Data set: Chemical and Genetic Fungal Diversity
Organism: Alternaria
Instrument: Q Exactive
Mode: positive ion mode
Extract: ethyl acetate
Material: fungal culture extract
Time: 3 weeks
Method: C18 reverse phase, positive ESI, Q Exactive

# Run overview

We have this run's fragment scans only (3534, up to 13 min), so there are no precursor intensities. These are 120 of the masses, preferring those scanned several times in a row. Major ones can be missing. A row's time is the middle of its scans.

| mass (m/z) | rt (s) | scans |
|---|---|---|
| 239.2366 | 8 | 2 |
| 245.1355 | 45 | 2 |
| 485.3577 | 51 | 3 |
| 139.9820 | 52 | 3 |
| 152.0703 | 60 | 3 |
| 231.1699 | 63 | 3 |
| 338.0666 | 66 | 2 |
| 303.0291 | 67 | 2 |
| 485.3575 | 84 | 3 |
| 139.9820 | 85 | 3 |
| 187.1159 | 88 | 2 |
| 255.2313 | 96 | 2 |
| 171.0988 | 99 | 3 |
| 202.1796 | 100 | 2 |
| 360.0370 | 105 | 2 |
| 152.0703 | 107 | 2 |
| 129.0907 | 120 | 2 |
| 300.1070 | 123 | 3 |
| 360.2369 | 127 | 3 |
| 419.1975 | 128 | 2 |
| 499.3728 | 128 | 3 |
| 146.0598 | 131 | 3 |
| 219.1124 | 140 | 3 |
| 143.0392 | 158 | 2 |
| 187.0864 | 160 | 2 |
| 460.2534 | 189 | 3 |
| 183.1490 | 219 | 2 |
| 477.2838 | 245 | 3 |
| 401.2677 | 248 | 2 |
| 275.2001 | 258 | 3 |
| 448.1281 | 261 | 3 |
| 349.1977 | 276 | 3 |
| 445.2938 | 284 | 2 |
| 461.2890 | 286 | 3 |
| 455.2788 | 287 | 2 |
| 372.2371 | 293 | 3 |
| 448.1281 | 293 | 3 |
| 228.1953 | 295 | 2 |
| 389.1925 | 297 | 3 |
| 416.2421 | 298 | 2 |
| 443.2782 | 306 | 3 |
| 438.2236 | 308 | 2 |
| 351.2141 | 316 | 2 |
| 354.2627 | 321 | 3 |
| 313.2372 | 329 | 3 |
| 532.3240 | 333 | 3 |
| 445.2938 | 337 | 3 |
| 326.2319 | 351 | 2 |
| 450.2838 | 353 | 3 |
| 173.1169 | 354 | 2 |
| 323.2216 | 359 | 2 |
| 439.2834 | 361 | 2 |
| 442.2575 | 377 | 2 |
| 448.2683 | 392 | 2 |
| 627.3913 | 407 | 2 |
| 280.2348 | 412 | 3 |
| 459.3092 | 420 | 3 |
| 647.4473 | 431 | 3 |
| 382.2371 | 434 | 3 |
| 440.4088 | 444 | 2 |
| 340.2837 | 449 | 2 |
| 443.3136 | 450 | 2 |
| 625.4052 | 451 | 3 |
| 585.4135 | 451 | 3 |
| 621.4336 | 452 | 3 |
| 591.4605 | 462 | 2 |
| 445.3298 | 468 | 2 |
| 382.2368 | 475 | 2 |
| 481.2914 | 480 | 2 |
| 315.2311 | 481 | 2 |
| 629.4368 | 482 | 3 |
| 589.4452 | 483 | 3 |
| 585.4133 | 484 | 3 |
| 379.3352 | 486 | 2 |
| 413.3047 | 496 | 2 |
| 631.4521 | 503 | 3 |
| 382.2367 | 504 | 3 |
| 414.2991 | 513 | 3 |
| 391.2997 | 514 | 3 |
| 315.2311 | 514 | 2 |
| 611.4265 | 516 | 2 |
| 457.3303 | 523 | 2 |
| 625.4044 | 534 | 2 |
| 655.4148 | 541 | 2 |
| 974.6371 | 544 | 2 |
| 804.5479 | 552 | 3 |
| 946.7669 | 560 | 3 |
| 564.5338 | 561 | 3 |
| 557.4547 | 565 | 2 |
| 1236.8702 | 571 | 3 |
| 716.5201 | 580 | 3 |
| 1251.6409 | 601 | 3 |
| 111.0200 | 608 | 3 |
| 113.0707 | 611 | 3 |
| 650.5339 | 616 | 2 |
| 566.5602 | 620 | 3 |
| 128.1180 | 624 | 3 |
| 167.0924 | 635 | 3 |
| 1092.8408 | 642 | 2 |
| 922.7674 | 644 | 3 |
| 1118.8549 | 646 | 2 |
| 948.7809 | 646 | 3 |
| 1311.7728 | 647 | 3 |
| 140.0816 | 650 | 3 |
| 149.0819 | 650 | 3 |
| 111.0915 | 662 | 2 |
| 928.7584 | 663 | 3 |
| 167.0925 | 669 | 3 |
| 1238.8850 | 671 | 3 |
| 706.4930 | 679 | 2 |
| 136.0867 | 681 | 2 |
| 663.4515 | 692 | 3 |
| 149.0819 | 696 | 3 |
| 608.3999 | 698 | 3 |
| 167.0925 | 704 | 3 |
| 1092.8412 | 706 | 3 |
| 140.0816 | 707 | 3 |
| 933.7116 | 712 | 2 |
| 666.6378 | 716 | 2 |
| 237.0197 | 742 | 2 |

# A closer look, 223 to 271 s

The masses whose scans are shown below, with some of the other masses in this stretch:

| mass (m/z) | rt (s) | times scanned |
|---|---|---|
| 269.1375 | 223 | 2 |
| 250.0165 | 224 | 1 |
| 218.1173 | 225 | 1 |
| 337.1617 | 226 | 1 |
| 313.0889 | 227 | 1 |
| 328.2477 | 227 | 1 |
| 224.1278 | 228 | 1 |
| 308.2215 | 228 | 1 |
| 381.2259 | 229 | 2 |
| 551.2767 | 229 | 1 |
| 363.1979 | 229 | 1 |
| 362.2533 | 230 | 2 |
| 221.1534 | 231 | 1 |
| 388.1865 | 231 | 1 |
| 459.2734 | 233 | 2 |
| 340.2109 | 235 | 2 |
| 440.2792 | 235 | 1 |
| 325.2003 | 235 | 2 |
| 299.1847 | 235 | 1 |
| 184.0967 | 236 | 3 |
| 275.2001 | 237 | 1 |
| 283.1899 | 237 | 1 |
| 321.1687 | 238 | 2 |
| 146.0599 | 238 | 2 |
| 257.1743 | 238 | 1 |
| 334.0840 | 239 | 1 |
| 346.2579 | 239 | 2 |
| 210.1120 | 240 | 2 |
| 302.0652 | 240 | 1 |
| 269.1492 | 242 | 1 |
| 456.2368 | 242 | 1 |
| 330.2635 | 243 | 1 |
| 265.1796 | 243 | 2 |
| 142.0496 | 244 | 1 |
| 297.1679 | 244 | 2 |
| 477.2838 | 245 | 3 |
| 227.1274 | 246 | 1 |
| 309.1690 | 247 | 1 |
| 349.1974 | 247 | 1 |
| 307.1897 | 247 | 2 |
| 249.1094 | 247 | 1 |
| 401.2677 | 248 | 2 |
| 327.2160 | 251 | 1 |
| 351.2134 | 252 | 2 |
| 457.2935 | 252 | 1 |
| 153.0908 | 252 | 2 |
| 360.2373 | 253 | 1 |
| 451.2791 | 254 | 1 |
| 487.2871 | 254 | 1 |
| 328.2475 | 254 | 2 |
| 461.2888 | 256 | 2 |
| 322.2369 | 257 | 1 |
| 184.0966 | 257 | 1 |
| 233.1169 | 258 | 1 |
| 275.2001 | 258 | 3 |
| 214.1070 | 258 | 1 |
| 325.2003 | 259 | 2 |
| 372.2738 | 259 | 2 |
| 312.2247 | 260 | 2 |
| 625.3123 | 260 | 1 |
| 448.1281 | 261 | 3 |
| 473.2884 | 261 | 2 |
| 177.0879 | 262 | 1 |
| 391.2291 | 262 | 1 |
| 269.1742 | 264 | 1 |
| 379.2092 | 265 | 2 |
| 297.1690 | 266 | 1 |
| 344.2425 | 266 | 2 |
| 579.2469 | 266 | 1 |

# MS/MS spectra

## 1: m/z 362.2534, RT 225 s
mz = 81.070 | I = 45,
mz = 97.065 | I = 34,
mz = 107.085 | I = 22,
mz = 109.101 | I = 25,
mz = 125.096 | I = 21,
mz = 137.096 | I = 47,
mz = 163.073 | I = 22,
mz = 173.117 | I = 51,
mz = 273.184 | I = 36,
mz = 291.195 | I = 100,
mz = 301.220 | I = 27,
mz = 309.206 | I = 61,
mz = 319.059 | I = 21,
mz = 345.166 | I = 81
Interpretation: Composition C18H36NO6+; not identified further.
Peak assignments:
  m/z 81.070 C6H9+
  m/z 97.065 C6H9O+
  m/z 107.085 C8H11+
  m/z 109.101 C8H13+
  m/z 125.096 C8H13O+
  m/z 137.096 C9H13O+
  m/z 173.117 C9H17O3+
  m/z 273.184 C18H25O2+
  m/z 291.195 C18H27O3+
  m/z 309.206 C18H29O4+

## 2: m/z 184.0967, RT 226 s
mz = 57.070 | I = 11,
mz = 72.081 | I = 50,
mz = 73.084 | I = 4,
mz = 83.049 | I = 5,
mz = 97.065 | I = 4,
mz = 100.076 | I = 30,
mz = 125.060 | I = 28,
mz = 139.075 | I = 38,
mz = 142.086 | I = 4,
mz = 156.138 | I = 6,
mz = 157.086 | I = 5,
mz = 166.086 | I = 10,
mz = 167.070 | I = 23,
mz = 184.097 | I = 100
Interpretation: Composition C9H14NO3+; not identified further.
Peak assignments:
  m/z 57.070 C4H9+
  m/z 72.081 C4H10N+
  m/z 83.049 C5H7O+
  m/z 97.065 C6H9O+
  m/z 100.076 C5H10NO+
  m/z 125.060 C7H9O2+
  m/z 139.075 C8H11O2+
  m/z 142.086 C7H12NO2+
  m/z 157.086 C8H13O3+
  m/z 166.086 C9H12NO2+
  m/z 167.070 C9H11O3+
  m/z 184.097 precursor

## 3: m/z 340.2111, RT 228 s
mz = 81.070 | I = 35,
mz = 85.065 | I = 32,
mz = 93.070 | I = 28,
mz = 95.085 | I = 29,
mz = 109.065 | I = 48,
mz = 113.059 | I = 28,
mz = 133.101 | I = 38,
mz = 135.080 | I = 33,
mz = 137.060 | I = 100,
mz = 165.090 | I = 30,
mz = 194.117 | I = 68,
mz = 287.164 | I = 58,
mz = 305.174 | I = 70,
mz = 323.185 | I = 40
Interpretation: Composition C18H30NO5+; not identified further.
Peak assignments:
  m/z 81.070 C6H9+
  m/z 85.065 C5H9O+
  m/z 93.070 C7H9+
  m/z 95.085 C7H11+
  m/z 109.065 C7H9O+
  m/z 113.059 C6H9O2+
  m/z 133.101 C10H13+
  m/z 135.080 C9H11O+
  m/z 137.060 C8H9O2+
  m/z 165.090 C10H13O2+
  m/z 194.117 C11H16NO2+
  m/z 287.164 C18H23O3+
  m/z 305.174 C18H25O4+
  m/z 323.185 C18H27O5+

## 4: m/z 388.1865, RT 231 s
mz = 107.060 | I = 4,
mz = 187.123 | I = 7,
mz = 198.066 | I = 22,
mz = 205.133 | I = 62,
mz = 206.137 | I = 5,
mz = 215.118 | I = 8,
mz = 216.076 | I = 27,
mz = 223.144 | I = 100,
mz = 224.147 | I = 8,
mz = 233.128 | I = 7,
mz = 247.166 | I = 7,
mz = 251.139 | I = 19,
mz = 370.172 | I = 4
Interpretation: Likely formula C20H25N3O5 ([M+H]+, ion C20H26N3O5+). Likely class: Benzene and substituted derivatives.
Peak assignments:
  m/z 107.060 C6H7N2+
  m/z 187.123 C12H15N2+
  m/z 198.066 C11H8N3O+
  m/z 205.133 C12H17N2O+
  m/z 215.118 C13H15N2O+
  m/z 216.076 C11H10N3O2+
  m/z 223.144 C12H19N2O2+
  m/z 233.128 C13H17N2O2+
  m/z 251.139 C13H19N2O3+

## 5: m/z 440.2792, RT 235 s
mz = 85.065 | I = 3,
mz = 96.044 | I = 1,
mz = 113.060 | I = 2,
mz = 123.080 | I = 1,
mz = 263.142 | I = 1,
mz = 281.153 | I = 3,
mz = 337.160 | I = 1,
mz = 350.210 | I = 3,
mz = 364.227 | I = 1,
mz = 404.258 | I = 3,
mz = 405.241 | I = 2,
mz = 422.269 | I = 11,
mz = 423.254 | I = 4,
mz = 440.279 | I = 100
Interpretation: Best ion formula, uncertain: C27H38NO4+.
Peak assignments:
  m/z 85.065 C5H9O+
  m/z 96.044 C5H6NO+
  m/z 113.060 C6H9O2+
  m/z 123.080 C8H11O+
  m/z 263.142 C19H19O+
  m/z 281.153 C19H21O2+
  m/z 350.210 C23H28NO2+
  m/z 364.227 C24H30NO2+
  m/z 404.258 C27H34NO2+
  m/z 405.241 C27H33O3+
  m/z 422.269 C27H36NO3+
  m/z 423.254 C27H35O4+
  m/z 440.279 precursor

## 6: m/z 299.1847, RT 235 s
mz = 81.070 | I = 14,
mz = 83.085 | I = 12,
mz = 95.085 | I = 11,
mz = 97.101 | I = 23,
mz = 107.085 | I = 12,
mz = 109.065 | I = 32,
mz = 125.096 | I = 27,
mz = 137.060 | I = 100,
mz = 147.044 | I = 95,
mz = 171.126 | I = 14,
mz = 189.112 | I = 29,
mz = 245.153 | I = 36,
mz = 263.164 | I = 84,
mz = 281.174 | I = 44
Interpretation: Composition C16H27O5+; not identified further.
Peak assignments:
  m/z 81.070 C6H9+
  m/z 83.085 C6H11+
  m/z 95.085 C7H11+
  m/z 97.101 C7H13+
  m/z 107.085 C8H11+
  m/z 109.065 C7H9O+
  m/z 125.096 C8H13O+
  m/z 137.060 C8H9O2+
  m/z 147.044 C9H7O2+
  m/z 189.112 C9H17O4+
  m/z 245.153 C16H21O2+
  m/z 263.164 C16H23O3+
  m/z 281.174 C16H25O4+

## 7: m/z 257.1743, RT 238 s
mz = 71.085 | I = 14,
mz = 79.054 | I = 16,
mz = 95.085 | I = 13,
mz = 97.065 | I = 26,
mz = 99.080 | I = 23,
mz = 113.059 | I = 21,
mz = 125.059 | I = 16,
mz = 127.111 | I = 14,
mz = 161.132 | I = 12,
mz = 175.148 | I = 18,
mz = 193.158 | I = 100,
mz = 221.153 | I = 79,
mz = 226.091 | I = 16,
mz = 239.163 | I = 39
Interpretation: Composition C14H25O4+; not identified further.
Peak assignments:
  m/z 71.085 C5H11+
  m/z 79.054 C6H7+
  m/z 95.085 C7H11+
  m/z 97.065 C6H9O+
  m/z 99.080 C6H11O+
  m/z 113.059 C6H9O2+
  m/z 125.059 C7H9O2+
  m/z 127.111 C8H15O+
  m/z 161.132 C12H17+
  m/z 175.148 C13H19+
  m/z 193.158 C13H21O+
  m/z 221.153 C14H21O2+
  m/z 239.163 C14H23O3+

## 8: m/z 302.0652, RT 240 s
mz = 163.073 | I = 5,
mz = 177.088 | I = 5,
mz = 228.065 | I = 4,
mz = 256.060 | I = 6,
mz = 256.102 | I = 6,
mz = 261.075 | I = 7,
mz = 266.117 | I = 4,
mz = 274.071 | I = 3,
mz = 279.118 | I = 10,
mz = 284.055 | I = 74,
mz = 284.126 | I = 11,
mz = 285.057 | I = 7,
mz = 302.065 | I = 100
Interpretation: Likely formula C15H11NO6 ([M+H]+, ion C15H12NO6+).
Peak assignments:
  m/z 228.065 C13H10NO3+
  m/z 256.060 C14H10NO4+
  m/z 274.071 C14H12NO5+
  m/z 284.055 C15H10NO5+
  m/z 302.065 precursor

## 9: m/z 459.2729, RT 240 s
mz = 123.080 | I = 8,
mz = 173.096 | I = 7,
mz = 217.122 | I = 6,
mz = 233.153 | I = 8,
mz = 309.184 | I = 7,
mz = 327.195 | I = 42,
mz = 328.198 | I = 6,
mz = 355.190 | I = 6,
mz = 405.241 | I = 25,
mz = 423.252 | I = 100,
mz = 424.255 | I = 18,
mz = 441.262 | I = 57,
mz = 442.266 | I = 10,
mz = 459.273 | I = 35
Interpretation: Composition C27H39O6+; not identified further. Likely class: Steroids and steroid derivatives.
Peak assignments:
  m/z 123.080 C8H11O+
  m/z 173.096 C12H13O+
  m/z 217.122 C14H17O2+
  m/z 233.153 C15H21O2+
  m/z 309.184 C21H25O2+
  m/z 327.195 C21H27O3+
  m/z 355.190 C22H27O4+
  m/z 405.241 C27H33O3+
  m/z 423.252 C27H35O4+
  m/z 441.262 C27H37O5+
  m/z 459.273 precursor

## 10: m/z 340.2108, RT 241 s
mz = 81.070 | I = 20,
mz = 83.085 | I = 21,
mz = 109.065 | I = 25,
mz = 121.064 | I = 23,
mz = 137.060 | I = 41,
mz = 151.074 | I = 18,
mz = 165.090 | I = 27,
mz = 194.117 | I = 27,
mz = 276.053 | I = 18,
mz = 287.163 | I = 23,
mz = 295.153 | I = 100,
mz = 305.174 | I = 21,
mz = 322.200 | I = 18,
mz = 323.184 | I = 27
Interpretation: Composition C18H30NO5+; not identified further.
Peak assignments:
  m/z 81.070 C6H9+
  m/z 83.085 C6H11+
  m/z 109.065 C7H9O+
  m/z 121.064 C8H9O+
  m/z 137.060 C8H9O2+
  m/z 151.074 C9H11O2+
  m/z 165.090 C10H13O2+
  m/z 194.117 C11H16NO2+
  m/z 287.163 C18H23O3+
  m/z 295.153 C16H23O5+
  m/z 305.174 C18H25O4+
  m/z 322.200 C18H28NO4+
  m/z 323.184 C18H27O5+

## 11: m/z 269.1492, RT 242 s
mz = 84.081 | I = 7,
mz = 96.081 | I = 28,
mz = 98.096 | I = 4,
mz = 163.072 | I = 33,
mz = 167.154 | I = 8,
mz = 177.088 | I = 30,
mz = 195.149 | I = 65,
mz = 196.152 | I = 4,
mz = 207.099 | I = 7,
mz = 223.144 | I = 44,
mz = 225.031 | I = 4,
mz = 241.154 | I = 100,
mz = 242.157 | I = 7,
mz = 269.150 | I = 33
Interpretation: Likely formula C13H20N2O4 ([M+H]+, ion C13H21N2O4+).
Peak assignments:
  m/z 84.081 C5H10N+
  m/z 96.081 C6H10N+
  m/z 98.096 C6H12N+
  m/z 167.154 C10H19N2+
  m/z 195.149 C11H19N2O+
  m/z 223.144 C12H19N2O2+
  m/z 241.154 C12H21N2O3+
  m/z 269.150 precursor
Possible structures for C13H20N2O4 [M+H]+ (probability):
  Gramipiperazine B, CCC(C)C1NC(=O)C2CCCC(C(=O)O)N2C1=O, p=25%
  CC(C)CC1NC(=O)C2CCCC(C(=O)O)N2C1=O (in silico), p=3%
  other, p=72%

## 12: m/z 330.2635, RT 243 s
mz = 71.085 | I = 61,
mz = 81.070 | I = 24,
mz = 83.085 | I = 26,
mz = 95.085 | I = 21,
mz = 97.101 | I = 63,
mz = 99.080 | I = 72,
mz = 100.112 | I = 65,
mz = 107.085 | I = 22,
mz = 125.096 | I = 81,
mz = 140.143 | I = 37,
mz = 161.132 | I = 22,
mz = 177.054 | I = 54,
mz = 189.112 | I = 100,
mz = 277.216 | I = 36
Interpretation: Composition C18H36NO4+; not identified further.
Peak assignments:
  m/z 71.085 C5H11+
  m/z 81.070 C6H9+
  m/z 83.085 C6H11+
  m/z 95.085 C7H11+
  m/z 97.101 C7H13+
  m/z 99.080 C6H11O+
  m/z 100.112 C6H14N+
  m/z 107.085 C8H11+
  m/z 125.096 C8H13O+
  m/z 140.143 C9H18N+
  m/z 161.132 C12H17+
  m/z 189.112 C9H17O4+
  m/z 277.216 C18H29O2+

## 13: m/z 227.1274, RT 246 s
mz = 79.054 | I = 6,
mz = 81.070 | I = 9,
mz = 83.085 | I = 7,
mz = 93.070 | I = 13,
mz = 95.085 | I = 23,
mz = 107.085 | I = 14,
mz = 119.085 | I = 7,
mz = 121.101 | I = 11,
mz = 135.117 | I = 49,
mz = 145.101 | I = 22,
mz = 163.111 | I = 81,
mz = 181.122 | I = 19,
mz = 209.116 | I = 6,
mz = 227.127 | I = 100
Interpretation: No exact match. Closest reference: Dodecanedioic acid, O=C(O)CCCCCCCCCCC(=O)O ([M+H]+ 231.1591), shifted by -4.0313 (-H4). So [M+H]+ of C12H18O4. Most simply four fewer hydrogens (two more double bonds or rings), position undetermined. The formula is firmer than the structure.
Peak assignments:
  m/z 79.054 C6H7+
  m/z 81.070 C6H9+
  m/z 83.085 C6H11+
  m/z 93.070 C7H9+
  m/z 95.085 C7H11+
  m/z 107.085 C8H11+
  m/z 119.085 C9H11+
  m/z 135.117 C10H15+
  m/z 145.101 C11H13+
  m/z 163.111 C11H15O+
  m/z 181.122 C11H17O2+
  m/z 209.116 C12H17O3+
  m/z 227.127 precursor

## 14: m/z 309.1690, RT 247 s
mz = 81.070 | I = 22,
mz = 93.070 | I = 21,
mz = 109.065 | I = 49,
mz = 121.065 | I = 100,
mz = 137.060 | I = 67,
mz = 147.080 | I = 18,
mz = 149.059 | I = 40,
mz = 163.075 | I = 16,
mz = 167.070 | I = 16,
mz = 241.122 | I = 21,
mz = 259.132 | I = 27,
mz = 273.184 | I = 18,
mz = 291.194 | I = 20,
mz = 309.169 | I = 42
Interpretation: Composition C17H25O5+; not identified further.
Peak assignments:
  m/z 81.070 C6H9+
  m/z 93.070 C7H9+
  m/z 109.065 C7H9O+
  m/z 121.065 C8H9O+
  m/z 137.060 C8H9O2+
  m/z 147.080 C10H11O+
  m/z 149.059 C9H9O2+
  m/z 163.075 C10H11O2+
  m/z 167.070 C9H11O3+
  m/z 241.122 C16H17O2+
  m/z 259.132 C16H19O3+
  m/z 309.169 precursor

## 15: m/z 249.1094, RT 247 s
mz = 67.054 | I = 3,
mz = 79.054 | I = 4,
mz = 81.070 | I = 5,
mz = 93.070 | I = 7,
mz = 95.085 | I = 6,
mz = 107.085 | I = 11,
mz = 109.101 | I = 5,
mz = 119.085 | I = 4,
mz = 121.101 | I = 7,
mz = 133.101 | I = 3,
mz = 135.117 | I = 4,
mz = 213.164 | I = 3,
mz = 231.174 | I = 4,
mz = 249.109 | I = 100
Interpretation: Likely formula C12H18O4 ([M+Na]+, ion C12H18NaO4+).
Peak assignments:
  m/z 67.054 C5H7+
  m/z 79.054 C6H7+
  m/z 81.070 C6H9+
  m/z 93.070 C7H9+
  m/z 95.085 C7H11+
  m/z 107.085 C8H11+
  m/z 109.101 C8H13+
  m/z 119.085 C9H11+
  m/z 133.101 C10H13+
  m/z 135.117 C10H15+
  m/z 249.109 precursor

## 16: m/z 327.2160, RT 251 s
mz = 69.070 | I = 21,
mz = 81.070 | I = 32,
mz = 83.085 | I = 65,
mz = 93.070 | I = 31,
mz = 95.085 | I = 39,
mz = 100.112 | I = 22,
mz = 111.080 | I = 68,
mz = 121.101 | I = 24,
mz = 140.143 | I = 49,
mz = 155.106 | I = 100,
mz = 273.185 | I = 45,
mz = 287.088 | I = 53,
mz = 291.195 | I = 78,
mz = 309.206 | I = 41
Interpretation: Composition C18H31O5+; not identified further.
Peak assignments:
  m/z 69.070 C5H9+
  m/z 81.070 C6H9+
  m/z 83.085 C6H11+
  m/z 93.070 C7H9+
  m/z 95.085 C7H11+
  m/z 111.080 C7H11O+
  m/z 155.106 C9H15O2+
  m/z 273.185 C18H25O2+
  m/z 291.195 C18H27O3+
  m/z 309.206 C18H29O4+

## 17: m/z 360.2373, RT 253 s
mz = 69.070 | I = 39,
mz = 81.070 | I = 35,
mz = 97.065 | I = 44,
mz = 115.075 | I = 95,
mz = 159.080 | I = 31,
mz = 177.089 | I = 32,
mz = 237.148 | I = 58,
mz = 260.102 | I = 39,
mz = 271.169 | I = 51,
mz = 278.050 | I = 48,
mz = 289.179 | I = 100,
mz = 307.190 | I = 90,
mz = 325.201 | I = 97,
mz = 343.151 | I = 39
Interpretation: Likely formula C18H30O6 ([M+NH4]+, ion C18H34NO6+).
Peak assignments:
  m/z 69.070 C5H9+
  m/z 81.070 C6H9+
  m/z 97.065 C6H9O+
  m/z 115.075 C6H11O2+
  m/z 159.080 C11H11O+
  m/z 271.169 C18H23O2+
  m/z 289.179 C18H25O3+
  m/z 307.190 C18H27O4+
  m/z 325.201 C18H29O5+

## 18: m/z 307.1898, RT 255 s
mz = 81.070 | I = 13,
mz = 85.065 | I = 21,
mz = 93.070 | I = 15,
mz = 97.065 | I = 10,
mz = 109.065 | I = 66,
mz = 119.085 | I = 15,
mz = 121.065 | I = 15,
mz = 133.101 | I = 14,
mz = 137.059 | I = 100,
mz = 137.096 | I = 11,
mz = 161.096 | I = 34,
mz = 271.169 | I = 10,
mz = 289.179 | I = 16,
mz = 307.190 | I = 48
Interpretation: Composition C18H27O4+; not identified further.
Peak assignments:
  m/z 81.070 C6H9+
  m/z 85.065 C5H9O+
  m/z 93.070 C7H9+
  m/z 97.065 C6H9O+
  m/z 109.065 C7H9O+
  m/z 119.085 C9H11+
  m/z 121.065 C8H9O+
  m/z 133.101 C10H13+
  m/z 137.059 C8H9O2+
  m/z 137.096 C9H13O+
  m/z 161.096 C11H13O+
  m/z 271.169 C18H23O2+
  m/z 289.179 C18H25O3+
  m/z 307.190 precursor

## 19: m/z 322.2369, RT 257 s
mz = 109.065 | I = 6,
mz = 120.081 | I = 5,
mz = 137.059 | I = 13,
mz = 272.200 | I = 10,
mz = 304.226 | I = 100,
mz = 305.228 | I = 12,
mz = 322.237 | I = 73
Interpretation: Likely formula C19H31NO3 ([M+H]+, ion C19H32NO3+).
Peak assignments:
  m/z 109.065 C7H9O+
  m/z 120.081 C8H10N+
  m/z 137.059 C8H9O2+
  m/z 272.200 C18H26NO+
  m/z 304.226 C19H30NO2+
  m/z 322.237 precursor

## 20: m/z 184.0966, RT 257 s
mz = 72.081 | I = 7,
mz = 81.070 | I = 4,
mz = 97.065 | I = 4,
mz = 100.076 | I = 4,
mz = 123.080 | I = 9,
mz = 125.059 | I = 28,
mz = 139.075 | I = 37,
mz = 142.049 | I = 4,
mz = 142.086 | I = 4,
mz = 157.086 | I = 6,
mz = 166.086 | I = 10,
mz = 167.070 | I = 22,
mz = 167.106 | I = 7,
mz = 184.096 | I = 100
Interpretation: Composition C9H14NO3+; not identified further.
Peak assignments:
  m/z 72.081 C4H10N+
  m/z 81.070 C6H9+
  m/z 97.065 C6H9O+
  m/z 100.076 C5H10NO+
  m/z 123.080 C8H11O+
  m/z 125.059 C7H9O2+
  m/z 139.075 C8H11O2+
  m/z 142.049 C6H8NO3+
  m/z 142.086 C7H12NO2+
  m/z 157.086 C8H13O3+
  m/z 166.086 C9H12NO2+
  m/z 167.070 C9H11O3+
  m/z 184.096 precursor

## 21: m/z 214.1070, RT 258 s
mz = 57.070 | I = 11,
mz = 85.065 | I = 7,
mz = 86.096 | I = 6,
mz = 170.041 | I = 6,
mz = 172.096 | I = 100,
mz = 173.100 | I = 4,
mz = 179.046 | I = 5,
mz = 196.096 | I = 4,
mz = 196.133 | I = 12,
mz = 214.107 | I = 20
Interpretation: Composition C10H16NO4+; not identified further.
Peak assignments:
  m/z 57.070 C4H9+
  m/z 85.065 C5H9O+
  m/z 86.096 C5H12N+
  m/z 172.096 C8H14NO3+
  m/z 196.096 C10H14NO3+
  m/z 214.107 precursor

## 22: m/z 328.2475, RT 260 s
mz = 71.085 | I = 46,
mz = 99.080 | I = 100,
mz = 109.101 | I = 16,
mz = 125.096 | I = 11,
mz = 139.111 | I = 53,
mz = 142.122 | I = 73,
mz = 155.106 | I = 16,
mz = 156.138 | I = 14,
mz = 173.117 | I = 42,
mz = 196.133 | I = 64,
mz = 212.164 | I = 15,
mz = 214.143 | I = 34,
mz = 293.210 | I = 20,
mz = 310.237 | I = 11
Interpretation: Composition C18H34NO4+; not identified further.
Peak assignments:
  m/z 71.085 C5H11+
  m/z 99.080 C6H11O+
  m/z 109.101 C8H13+
  m/z 125.096 C8H13O+
  m/z 139.111 C9H15O+
  m/z 142.122 C8H16NO+
  m/z 155.106 C9H15O2+
  m/z 156.138 C9H18NO+
  m/z 173.117 C9H17O3+
  m/z 196.133 C11H18NO2+
  m/z 212.164 C12H22NO2+
  m/z 214.143 C11H20NO3+
  m/z 293.210 C18H29O3+
  m/z 310.237 C18H32NO3+

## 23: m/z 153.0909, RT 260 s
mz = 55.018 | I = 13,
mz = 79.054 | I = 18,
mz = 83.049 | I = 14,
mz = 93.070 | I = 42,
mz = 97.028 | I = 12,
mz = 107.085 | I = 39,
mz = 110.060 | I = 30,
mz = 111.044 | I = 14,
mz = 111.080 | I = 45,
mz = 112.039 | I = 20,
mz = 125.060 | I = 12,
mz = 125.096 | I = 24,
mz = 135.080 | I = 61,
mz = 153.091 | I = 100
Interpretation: Composition C9H13O2+; not identified further. Possibly formed in the source.
Peak assignments:
  m/z 55.018 C3H3O+
  m/z 79.054 C6H7+
  m/z 83.049 C5H7O+
  m/z 93.070 C7H9+
  m/z 97.028 C5H5O2+
  m/z 107.085 C8H11+
  m/z 111.044 C6H7O2+
  m/z 111.080 C7H11O+
  m/z 125.060 C7H9O2+
  m/z 125.096 C8H13O+
  m/z 135.080 C9H11O+
  m/z 153.091 precursor

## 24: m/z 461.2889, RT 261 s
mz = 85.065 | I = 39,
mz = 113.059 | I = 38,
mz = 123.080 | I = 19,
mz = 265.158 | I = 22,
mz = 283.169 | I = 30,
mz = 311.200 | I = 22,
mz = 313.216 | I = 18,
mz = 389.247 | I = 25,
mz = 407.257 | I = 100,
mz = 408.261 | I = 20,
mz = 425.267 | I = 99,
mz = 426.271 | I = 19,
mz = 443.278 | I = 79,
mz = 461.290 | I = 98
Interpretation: Composition C27H41O6+; not identified further.
Peak assignments:
  m/z 85.065 C5H9O+
  m/z 113.059 C6H9O2+
  m/z 123.080 C8H11O+
  m/z 283.169 C19H23O2+
  m/z 311.200 C21H27O2+
  m/z 313.216 C21H29O2+
  m/z 389.247 C27H33O2+
  m/z 407.257 C27H35O3+
  m/z 425.267 C27H37O4+
  m/z 443.278 C27H39O5+
  m/z 461.290 precursor

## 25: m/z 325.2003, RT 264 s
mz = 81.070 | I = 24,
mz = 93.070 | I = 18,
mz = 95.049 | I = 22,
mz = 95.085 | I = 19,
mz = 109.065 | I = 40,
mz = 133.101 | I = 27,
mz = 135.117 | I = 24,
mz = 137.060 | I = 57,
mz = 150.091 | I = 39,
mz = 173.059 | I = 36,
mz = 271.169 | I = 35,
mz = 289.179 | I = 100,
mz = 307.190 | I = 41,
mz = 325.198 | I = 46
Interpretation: Likely formula C18H28O5 ([M+H]+, ion C18H29O5+).
Peak assignments:
  m/z 81.070 C6H9+
  m/z 93.070 C7H9+
  m/z 95.049 C6H7O+
  m/z 95.085 C7H11+
  m/z 109.065 C7H9O+
  m/z 133.101 C10H13+
  m/z 135.117 C10H15+
  m/z 137.060 C8H9O2+
  m/z 173.059 C11H9O2+
  m/z 271.169 C18H23O2+
  m/z 289.179 C18H25O3+
  m/z 307.190 C18H27O4+
  m/z 325.198 precursor

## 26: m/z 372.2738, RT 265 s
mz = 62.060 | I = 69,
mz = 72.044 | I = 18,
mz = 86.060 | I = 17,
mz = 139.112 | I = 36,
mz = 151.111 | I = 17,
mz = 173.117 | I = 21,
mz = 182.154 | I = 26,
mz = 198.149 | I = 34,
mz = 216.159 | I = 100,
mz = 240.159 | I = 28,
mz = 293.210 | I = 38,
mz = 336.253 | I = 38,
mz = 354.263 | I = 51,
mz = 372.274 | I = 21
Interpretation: Composition C20H38NO5+; not identified further.
Peak assignments:
  m/z 62.060 C2H8NO+
  m/z 72.044 C3H6NO+
  m/z 86.060 C4H8NO+
  m/z 139.112 C9H15O+
  m/z 151.111 C10H15O+
  m/z 173.117 C9H17O3+
  m/z 182.154 C11H20NO+
  m/z 198.149 C11H20NO2+
  m/z 216.159 C11H22NO3+
  m/z 240.159 C13H22NO3+
  m/z 293.210 C18H29O3+
  m/z 336.253 C20H34NO3+
  m/z 354.263 C20H36NO4+
  m/z 372.274 precursor

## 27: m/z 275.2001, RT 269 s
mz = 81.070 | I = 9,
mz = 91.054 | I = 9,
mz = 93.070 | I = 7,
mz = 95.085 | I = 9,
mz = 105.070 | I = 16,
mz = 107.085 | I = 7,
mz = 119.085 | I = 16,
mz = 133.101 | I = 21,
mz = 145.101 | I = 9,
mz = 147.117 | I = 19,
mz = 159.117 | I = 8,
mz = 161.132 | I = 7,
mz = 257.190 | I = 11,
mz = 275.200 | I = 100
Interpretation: Composition C18H27O2+; not identified further. Likely class: Fatty Acyls.
Peak assignments:
  m/z 81.070 C6H9+
  m/z 91.054 C7H7+
  m/z 93.070 C7H9+
  m/z 95.085 C7H11+
  m/z 105.070 C8H9+
  m/z 107.085 C8H11+
  m/z 119.085 C9H11+
  m/z 133.101 C10H13+
  m/z 145.101 C11H13+
  m/z 147.117 C11H15+
  m/z 159.117 C12H15+
  m/z 161.132 C12H17+
  m/z 257.190 C18H25O+
  m/z 275.200 precursor

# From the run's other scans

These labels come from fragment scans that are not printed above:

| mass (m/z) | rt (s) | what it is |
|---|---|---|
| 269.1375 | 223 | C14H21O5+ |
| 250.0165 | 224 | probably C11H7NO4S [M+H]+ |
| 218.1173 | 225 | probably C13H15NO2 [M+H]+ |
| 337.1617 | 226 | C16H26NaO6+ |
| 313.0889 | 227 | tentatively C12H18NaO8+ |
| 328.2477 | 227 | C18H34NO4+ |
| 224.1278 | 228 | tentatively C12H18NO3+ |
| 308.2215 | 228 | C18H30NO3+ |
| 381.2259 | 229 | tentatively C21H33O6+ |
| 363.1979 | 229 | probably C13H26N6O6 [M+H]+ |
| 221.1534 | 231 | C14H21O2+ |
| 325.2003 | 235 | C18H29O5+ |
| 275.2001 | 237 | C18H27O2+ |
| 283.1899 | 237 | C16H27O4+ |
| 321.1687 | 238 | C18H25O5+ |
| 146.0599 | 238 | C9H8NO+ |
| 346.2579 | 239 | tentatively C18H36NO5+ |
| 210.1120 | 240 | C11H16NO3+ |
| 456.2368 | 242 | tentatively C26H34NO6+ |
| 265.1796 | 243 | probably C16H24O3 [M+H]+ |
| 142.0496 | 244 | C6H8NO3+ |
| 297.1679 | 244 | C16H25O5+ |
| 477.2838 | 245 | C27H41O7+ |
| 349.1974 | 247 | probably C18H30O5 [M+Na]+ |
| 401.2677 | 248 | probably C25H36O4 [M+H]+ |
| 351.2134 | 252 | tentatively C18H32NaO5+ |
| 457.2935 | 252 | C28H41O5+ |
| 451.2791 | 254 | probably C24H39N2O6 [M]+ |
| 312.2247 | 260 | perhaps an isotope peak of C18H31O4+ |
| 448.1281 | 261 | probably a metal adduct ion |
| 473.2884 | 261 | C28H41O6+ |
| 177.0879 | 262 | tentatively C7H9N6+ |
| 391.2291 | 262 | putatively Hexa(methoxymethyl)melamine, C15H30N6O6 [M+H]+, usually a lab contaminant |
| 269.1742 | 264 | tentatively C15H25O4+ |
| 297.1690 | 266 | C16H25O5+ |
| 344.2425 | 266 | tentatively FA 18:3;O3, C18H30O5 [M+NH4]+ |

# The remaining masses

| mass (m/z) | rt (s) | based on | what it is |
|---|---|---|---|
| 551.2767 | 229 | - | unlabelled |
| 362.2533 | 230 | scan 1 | C18H36NO6+ |
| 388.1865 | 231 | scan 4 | probably C20H25N3O5 [M+H]+ |
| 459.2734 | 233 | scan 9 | C27H39O6+ |
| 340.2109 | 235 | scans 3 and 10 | C18H30NO5+ |
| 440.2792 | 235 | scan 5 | tentatively C27H38NO4+ |
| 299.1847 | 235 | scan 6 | C16H27O5+ |
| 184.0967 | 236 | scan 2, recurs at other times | C9H14NO3+ (perhaps background, or a peak's tail) |
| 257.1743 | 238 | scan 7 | C14H25O4+ |
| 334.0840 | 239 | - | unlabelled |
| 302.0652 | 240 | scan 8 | probably C15H11NO6 [M+H]+ |
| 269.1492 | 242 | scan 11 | probably C13H20N2O4 [M+H]+ |
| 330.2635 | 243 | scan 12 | C18H36NO4+ |
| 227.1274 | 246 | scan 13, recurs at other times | probably C12H18O4 [M+H]+ (perhaps background, or a peak's tail) |
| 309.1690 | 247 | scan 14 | C17H25O5+ |
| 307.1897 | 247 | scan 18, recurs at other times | C18H27O4+ (perhaps background, or a peak's tail) |
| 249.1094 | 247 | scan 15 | probably C12H18O4 [M+Na]+ |
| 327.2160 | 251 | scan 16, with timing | probably [M+H]+ of the molecule that gives 349.1974 (C18H30O5) |
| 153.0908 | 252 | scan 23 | C9H13O2+ |
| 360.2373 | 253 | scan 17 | probably C18H30O6 [M+NH4]+ |
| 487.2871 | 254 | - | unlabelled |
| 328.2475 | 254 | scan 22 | C18H34NO4+ |
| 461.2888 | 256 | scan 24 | C27H41O6+ |
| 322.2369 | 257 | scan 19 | probably C19H31NO3 [M+H]+ |
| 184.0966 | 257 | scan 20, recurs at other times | C9H14NO3+ (perhaps background, or a peak's tail) |
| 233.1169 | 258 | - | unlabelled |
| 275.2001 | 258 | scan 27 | C18H27O2+ |
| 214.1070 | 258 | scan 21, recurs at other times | C10H16NO4+ (perhaps background, or a peak's tail) |
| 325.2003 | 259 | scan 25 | probably C18H28O5 [M+H]+ |
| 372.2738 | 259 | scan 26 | C20H38NO5+ |
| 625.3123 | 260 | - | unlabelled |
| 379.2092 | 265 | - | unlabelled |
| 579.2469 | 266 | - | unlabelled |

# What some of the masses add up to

- At 247 s, 2 masses probably come from one molecule, C18H30O5: 349.1974 [M+Na]+ and 327.2160 [M+H]+.